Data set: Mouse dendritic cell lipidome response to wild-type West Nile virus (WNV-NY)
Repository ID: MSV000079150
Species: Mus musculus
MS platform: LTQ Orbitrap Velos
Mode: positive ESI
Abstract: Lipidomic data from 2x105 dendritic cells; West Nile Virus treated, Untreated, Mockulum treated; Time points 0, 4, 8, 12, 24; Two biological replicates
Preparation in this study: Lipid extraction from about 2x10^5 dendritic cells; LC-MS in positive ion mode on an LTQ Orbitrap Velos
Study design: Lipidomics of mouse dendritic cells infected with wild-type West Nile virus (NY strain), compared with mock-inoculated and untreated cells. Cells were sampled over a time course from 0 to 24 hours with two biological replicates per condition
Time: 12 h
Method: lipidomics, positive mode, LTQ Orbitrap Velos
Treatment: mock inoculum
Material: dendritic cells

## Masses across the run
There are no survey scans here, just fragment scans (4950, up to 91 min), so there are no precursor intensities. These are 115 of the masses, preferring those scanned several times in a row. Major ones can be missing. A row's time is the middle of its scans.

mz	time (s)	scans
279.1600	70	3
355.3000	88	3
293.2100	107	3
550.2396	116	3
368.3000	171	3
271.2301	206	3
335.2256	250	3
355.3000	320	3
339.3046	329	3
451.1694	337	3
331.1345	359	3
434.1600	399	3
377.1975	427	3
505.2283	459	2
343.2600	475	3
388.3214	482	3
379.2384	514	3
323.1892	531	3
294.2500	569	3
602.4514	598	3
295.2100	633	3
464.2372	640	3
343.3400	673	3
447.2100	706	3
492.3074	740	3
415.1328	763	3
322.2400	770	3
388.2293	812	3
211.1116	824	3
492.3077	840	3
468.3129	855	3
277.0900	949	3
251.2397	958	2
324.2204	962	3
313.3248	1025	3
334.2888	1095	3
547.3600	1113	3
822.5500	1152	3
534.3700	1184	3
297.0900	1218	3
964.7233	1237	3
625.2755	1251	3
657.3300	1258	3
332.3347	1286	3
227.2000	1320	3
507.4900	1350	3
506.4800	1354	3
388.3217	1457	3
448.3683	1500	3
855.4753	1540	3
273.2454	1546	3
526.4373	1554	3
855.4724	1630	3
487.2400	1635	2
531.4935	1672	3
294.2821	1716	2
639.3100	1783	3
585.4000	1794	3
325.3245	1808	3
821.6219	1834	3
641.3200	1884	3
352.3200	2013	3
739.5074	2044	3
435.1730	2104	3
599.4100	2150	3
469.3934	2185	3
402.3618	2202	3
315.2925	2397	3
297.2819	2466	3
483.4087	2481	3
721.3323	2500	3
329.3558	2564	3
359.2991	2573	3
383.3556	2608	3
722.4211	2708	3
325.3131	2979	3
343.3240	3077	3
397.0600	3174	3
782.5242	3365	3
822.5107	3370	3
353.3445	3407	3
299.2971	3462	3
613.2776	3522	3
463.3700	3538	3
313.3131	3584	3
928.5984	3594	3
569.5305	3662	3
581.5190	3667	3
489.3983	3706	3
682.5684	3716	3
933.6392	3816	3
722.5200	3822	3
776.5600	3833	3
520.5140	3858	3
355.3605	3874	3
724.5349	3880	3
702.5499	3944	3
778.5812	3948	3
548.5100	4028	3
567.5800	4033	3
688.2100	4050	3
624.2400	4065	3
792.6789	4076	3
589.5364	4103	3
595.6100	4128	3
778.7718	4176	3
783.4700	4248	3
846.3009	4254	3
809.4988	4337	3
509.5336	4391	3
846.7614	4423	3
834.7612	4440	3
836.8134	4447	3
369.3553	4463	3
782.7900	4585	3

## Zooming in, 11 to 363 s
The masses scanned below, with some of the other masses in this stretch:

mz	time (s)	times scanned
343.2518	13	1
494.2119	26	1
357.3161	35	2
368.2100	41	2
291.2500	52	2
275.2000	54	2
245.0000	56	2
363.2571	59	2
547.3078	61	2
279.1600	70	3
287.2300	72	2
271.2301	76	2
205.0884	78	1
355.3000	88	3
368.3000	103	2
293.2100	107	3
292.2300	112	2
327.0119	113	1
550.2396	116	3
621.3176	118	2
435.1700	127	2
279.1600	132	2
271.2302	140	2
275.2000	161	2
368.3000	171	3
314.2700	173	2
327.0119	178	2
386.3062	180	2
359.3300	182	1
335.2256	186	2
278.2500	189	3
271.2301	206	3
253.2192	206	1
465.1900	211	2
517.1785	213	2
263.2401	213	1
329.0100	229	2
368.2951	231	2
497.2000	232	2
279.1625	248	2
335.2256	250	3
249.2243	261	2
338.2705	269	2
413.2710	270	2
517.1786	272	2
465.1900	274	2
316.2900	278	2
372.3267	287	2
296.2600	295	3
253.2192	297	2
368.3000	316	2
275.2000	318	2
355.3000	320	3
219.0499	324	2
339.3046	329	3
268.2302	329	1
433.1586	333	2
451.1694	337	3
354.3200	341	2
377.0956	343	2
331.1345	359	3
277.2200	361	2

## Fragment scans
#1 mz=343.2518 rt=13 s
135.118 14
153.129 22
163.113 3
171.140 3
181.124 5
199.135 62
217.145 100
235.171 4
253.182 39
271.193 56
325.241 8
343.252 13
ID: Best formula C19H34O5 as [M+H]+; not identified further.
Peak assignments: 135.118 C10H15+; 153.129 C10H17O+; 181.124 C11H17O2+; 199.135 C11H19O3+; 217.145 C11H21O4+; 253.182 C15H25O3+; 271.193 C15H27O4+; 325.241 C19H33O4+; 343.252 C19H35O5+ precursor

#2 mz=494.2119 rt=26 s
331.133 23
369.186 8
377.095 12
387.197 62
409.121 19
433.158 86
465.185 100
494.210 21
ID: Formula candidates: C30H28N3O4+ 0.48. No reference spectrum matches.

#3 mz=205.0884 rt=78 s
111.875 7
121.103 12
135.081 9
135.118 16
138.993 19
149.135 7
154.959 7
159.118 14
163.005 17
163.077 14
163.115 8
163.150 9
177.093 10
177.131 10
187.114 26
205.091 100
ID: Ion formula probably C12H13O3+. The call may need more than this one scan.

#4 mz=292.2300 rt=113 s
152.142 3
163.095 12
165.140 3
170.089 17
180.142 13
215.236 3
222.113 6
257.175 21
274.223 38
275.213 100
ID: Composition C18H30NO2+; not identified further. A better scan would help confirm this. Much of the strong signal is not assigned to this ion.

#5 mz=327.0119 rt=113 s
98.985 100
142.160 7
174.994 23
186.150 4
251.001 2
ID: Ion formula probably C9H19Cl3O4P+. (p = 0.88) Class: Organic phosphoric acids and derivatives.

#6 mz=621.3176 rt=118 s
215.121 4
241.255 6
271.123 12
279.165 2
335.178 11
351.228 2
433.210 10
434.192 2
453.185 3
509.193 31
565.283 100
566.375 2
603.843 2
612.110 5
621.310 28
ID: Composition C33H51O7P2+; not identified further. A better scan would help confirm this.

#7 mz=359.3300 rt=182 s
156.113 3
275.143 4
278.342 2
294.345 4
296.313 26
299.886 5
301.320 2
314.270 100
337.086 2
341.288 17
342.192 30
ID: Ion formula probably C20H43N2O3+.

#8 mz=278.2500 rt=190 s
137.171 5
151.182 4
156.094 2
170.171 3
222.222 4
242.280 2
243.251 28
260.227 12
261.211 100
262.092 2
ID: Ion formula probably C18H32NO+.

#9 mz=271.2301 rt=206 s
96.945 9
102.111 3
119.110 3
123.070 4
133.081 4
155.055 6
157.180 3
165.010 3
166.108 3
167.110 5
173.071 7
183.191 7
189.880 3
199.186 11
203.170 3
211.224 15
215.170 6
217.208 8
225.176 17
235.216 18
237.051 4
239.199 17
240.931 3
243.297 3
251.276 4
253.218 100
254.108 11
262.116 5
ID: Formula candidates: C16H31O3+ 0.41. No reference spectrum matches.

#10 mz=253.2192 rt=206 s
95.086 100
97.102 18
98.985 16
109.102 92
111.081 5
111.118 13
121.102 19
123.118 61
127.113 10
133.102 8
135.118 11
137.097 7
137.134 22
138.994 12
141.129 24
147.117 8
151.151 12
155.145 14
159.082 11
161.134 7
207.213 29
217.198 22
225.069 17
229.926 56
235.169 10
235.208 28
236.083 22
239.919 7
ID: Ion formula probably C16H29O2+. (p = 0.56).
Peak assignments: 95.086 C7H11+; 97.102 C7H13+; 109.102 C8H13+; 111.081 C7H11O+; 111.118 C8H15+; 121.102 C9H13+; 123.118 C9H15+; 127.113 C8H15O+; 133.102 C10H13+; 135.118 C10H15+; 137.097 C9H13O+; 137.134 C10H17+; 141.129 C9H17O+; 155.145 C10H19O+; 207.213 C15H27+; 217.198 C16H25+; 235.208 C16H27O+

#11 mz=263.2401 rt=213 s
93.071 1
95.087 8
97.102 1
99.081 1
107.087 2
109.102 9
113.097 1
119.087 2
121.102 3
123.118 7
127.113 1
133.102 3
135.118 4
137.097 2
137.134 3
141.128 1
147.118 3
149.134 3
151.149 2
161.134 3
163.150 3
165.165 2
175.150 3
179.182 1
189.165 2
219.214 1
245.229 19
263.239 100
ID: Probably FA 18:2, C18H32O2, as [M+H-H2O]+. (p = 0.72).
Peak assignments: 93.071 C7H9+; 95.087 C7H11+; 97.102 C7H13+; 99.081 C6H11O+; 107.087 C8H11+; 109.102 C8H13+; 113.097 C7H13O+; 119.087 C9H11+; 121.102 C9H13+; 123.118 C9H15+; 127.113 C8H15O+; 133.102 C10H13+; 135.118 C10H15+; 137.097 C9H13O+; 137.134 C10H17+; 141.128 C9H17O+; 147.118 C11H15+; 149.134 C11H17+; 151.149 C11H19+; 161.134 C12H17+; 163.150 C12H19+; 165.165 C12H21+; 175.150 C13H19+; 179.182 C13H23+; 189.165 C14H21+; 219.214 C16H27+; 245.229 C18H29+; 263.239 C18H31O+ precursor

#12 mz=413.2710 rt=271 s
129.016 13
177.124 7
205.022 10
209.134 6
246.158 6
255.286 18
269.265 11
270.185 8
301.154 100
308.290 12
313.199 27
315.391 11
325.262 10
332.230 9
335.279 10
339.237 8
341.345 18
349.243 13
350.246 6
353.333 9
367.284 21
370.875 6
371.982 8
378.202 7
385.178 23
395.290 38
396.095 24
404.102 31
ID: Ion formula probably C24H38NaO4+. A better scan would help confirm this.

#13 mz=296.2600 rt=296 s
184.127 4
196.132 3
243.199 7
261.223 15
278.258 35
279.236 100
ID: Composition C18H34NO2+; not identified further. A better scan would help confirm this.

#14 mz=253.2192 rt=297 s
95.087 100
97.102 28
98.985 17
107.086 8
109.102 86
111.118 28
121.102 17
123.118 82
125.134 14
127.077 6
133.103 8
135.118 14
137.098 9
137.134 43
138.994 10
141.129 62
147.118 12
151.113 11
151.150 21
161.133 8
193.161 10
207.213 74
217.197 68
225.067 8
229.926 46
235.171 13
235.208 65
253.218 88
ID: Ion formula probably C16H29O2+. (p = 0.56).
Peak assignments: 95.087 C7H11+; 97.102 C7H13+; 107.086 C8H11+; 109.102 C8H13+; 111.118 C8H15+; 121.102 C9H13+; 123.118 C9H15+; 125.134 C9H17+; 127.077 C7H11O2+; 133.103 C10H13+; 135.118 C10H15+; 137.098 C9H13O+; 137.134 C10H17+; 141.129 C9H17O+; 151.113 C10H15O+; 151.150 C11H19+; 193.161 C13H21O+; 207.213 C15H27+; 217.197 C16H25+; 235.208 C16H27O+; 253.218 C16H29O2+ precursor

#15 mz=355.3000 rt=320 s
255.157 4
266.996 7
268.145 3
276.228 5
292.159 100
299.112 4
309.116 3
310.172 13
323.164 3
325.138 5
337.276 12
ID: Reads as siloxane background ion. A better scan would help confirm this. (p = 0.93)

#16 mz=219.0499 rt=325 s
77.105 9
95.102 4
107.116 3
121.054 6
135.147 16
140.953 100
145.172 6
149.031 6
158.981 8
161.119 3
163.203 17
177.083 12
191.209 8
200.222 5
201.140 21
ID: Composition C12H11O2S+; not identified further. A better scan would help confirm this. Much of the strong signal is not assigned to this ion.

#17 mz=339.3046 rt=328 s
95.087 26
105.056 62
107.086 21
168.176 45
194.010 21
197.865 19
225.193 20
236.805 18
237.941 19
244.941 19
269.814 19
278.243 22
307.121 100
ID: Low-mass fragments fit 107.086 C8H11+, 105.056 C4H9O3+, 95.087 C7H11+. No formula scored well. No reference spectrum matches.

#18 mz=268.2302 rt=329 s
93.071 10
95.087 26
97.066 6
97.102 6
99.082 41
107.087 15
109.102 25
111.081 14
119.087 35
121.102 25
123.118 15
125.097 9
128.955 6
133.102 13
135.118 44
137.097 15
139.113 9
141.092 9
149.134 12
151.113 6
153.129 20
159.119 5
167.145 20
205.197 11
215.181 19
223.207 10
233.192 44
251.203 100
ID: Composition C16H30NO2+; not identified further. (p = 0.99).
Peak assignments: 93.071 C7H9+; 95.087 C7H11+; 97.066 C6H9O+; 97.102 C7H13+; 99.082 C6H11O+; 107.087 C8H11+; 109.102 C8H13+; 111.081 C7H11O+; 119.087 C9H11+; 121.102 C9H13+; 123.118 C9H15+; 125.097 C8H13O+; 133.102 C10H13+; 135.118 C10H15+; 137.097 C9H13O+; 139.113 C9H15O+; 141.092 C8H13O2+; 149.134 C11H17+; 151.113 C10H15O+; 153.129 C10H17O+; 167.145 C11H19O+; 205.197 C15H25+; 215.181 C16H23+; 223.207 C15H27O+; 233.192 C16H25O+; 251.203 C16H27O2+

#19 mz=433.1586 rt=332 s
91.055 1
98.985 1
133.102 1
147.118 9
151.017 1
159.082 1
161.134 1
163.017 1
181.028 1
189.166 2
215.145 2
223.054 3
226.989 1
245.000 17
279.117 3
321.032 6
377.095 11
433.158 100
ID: Losses from the precursor: C4H8 to 377.095. Low-mass fragments fit 161.134 C12H17+, 147.118 C11H15+. Formula candidates: C19H31O7P2+ 0.17. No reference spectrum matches.

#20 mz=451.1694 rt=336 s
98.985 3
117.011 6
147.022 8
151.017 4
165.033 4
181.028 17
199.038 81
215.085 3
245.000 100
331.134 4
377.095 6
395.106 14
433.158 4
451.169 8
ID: Ion formula probably C19H33O8P2+. (p = 0.51).
Peak assignments: 147.022 C5H8O3P+; 151.017 C4H8O4P+; 165.033 C5H10O4P+; 181.028 C5H10O5P+; 245.000 C5H11O7P2+; 377.095 C15H23O7P2+; 395.106 C15H25O8P2+; 451.169 C19H33O8P2+ precursor

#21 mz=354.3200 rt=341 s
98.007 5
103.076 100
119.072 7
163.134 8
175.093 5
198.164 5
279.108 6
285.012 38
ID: Low-mass fragments fit 119.072 C5H11O3+, 103.076 C5H11O2+. No formula scored well. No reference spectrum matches.

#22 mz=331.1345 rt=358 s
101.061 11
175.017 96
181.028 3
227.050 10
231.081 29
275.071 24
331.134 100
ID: Ion formula probably C15H24O6P+. (p = 0.50).
Peak assignments: 101.061 C5H9O2+; 175.017 C6H8O4P+; 227.050 C10H12O4P+; 231.081 C10H16O4P+; 275.071 C11H16O6P+; 331.134 C15H24O6P+ precursor
Ranked candidates for C15H23O6P [M+H]+: CCCCOP(=O)(OCC1(CO)COC1)Oc1ccccc1 (in silico) 0.15; not listed 0.85

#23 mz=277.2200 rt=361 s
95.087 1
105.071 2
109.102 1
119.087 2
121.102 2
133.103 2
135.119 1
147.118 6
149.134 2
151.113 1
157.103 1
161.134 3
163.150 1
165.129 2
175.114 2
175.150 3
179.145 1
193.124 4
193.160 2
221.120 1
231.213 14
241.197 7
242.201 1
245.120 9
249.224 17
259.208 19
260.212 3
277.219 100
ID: Ion formula probably C18H29O2+. (p = 0.80).
Peak assignments: 95.087 C7H11+; 105.071 C8H9+; 109.102 C8H13+; 119.087 C9H11+; 121.102 C9H13+; 133.103 C10H13+; 135.119 C10H15+; 147.118 C11H15+; 149.134 C11H17+; 151.113 C10H15O+; 161.134 C12H17+; 163.150 C12H19+; 165.129 C11H17O+; 175.114 C12H15O+; 175.150 C13H19+; 179.145 C12H19O+; 193.124 C12H17O2+; 193.160 C13H21O+; 231.213 C17H27+; 241.197 C18H25+; 249.224 C17H29O+; 259.208 C18H27O+; 277.219 C18H29O2+ precursor

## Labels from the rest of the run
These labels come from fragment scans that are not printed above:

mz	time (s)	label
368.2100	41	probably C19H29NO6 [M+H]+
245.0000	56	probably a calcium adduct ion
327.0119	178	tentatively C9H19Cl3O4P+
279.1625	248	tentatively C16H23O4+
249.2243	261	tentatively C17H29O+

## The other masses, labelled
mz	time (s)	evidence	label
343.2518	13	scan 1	probably C19H34O5 [M+H]+
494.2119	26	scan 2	unknown
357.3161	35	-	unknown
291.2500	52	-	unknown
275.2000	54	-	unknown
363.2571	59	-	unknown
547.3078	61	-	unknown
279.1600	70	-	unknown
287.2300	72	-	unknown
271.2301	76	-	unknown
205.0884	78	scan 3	tentatively C12H13O3+
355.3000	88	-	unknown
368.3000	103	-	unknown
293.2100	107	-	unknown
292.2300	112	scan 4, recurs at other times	probably C18H30NO2+ (the spectrum may be mixed) (perhaps background, or a peak's tail)
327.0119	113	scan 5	tentatively C9H19Cl3O4P+
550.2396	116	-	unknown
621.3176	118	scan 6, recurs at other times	probably C33H51O7P2+ (perhaps background, or a peak's tail)
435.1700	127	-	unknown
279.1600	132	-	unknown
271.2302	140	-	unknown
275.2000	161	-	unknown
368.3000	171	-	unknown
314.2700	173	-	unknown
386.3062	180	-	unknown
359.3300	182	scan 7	tentatively C20H43N2O3+
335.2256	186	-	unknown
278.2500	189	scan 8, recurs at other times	tentatively C18H32NO+ (perhaps background, or a peak's tail)
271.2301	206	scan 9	unknown
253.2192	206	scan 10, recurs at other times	tentatively C16H29O2+ (perhaps background, or a peak's tail)
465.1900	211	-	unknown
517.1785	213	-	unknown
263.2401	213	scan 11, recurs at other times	likely FA 18:2, C18H32O2 [M+H-H2O]+ (perhaps background, or a peak's tail)
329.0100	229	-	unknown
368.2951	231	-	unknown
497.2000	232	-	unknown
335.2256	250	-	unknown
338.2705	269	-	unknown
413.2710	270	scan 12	tentatively C24H38NaO4+
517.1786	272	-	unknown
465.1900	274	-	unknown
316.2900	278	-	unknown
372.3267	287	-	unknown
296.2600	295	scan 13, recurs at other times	probably C18H34NO2+ (perhaps background, or a peak's tail)
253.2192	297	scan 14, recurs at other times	tentatively C16H29O2+ (perhaps background, or a peak's tail)
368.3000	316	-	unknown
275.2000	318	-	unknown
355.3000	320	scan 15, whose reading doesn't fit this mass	unknown
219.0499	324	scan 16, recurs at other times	probably C12H11O2S+ (the spectrum may be mixed) (perhaps background, or a peak's tail)
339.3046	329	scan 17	unknown
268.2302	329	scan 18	C16H30NO2+
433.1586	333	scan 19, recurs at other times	unknown (perhaps background, or a peak's tail)
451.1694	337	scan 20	tentatively C19H33O8P2+
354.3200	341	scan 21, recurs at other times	unknown (perhaps background, or a peak's tail)
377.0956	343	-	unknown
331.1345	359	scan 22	tentatively C15H24O6P+
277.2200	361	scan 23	tentatively C18H29O2+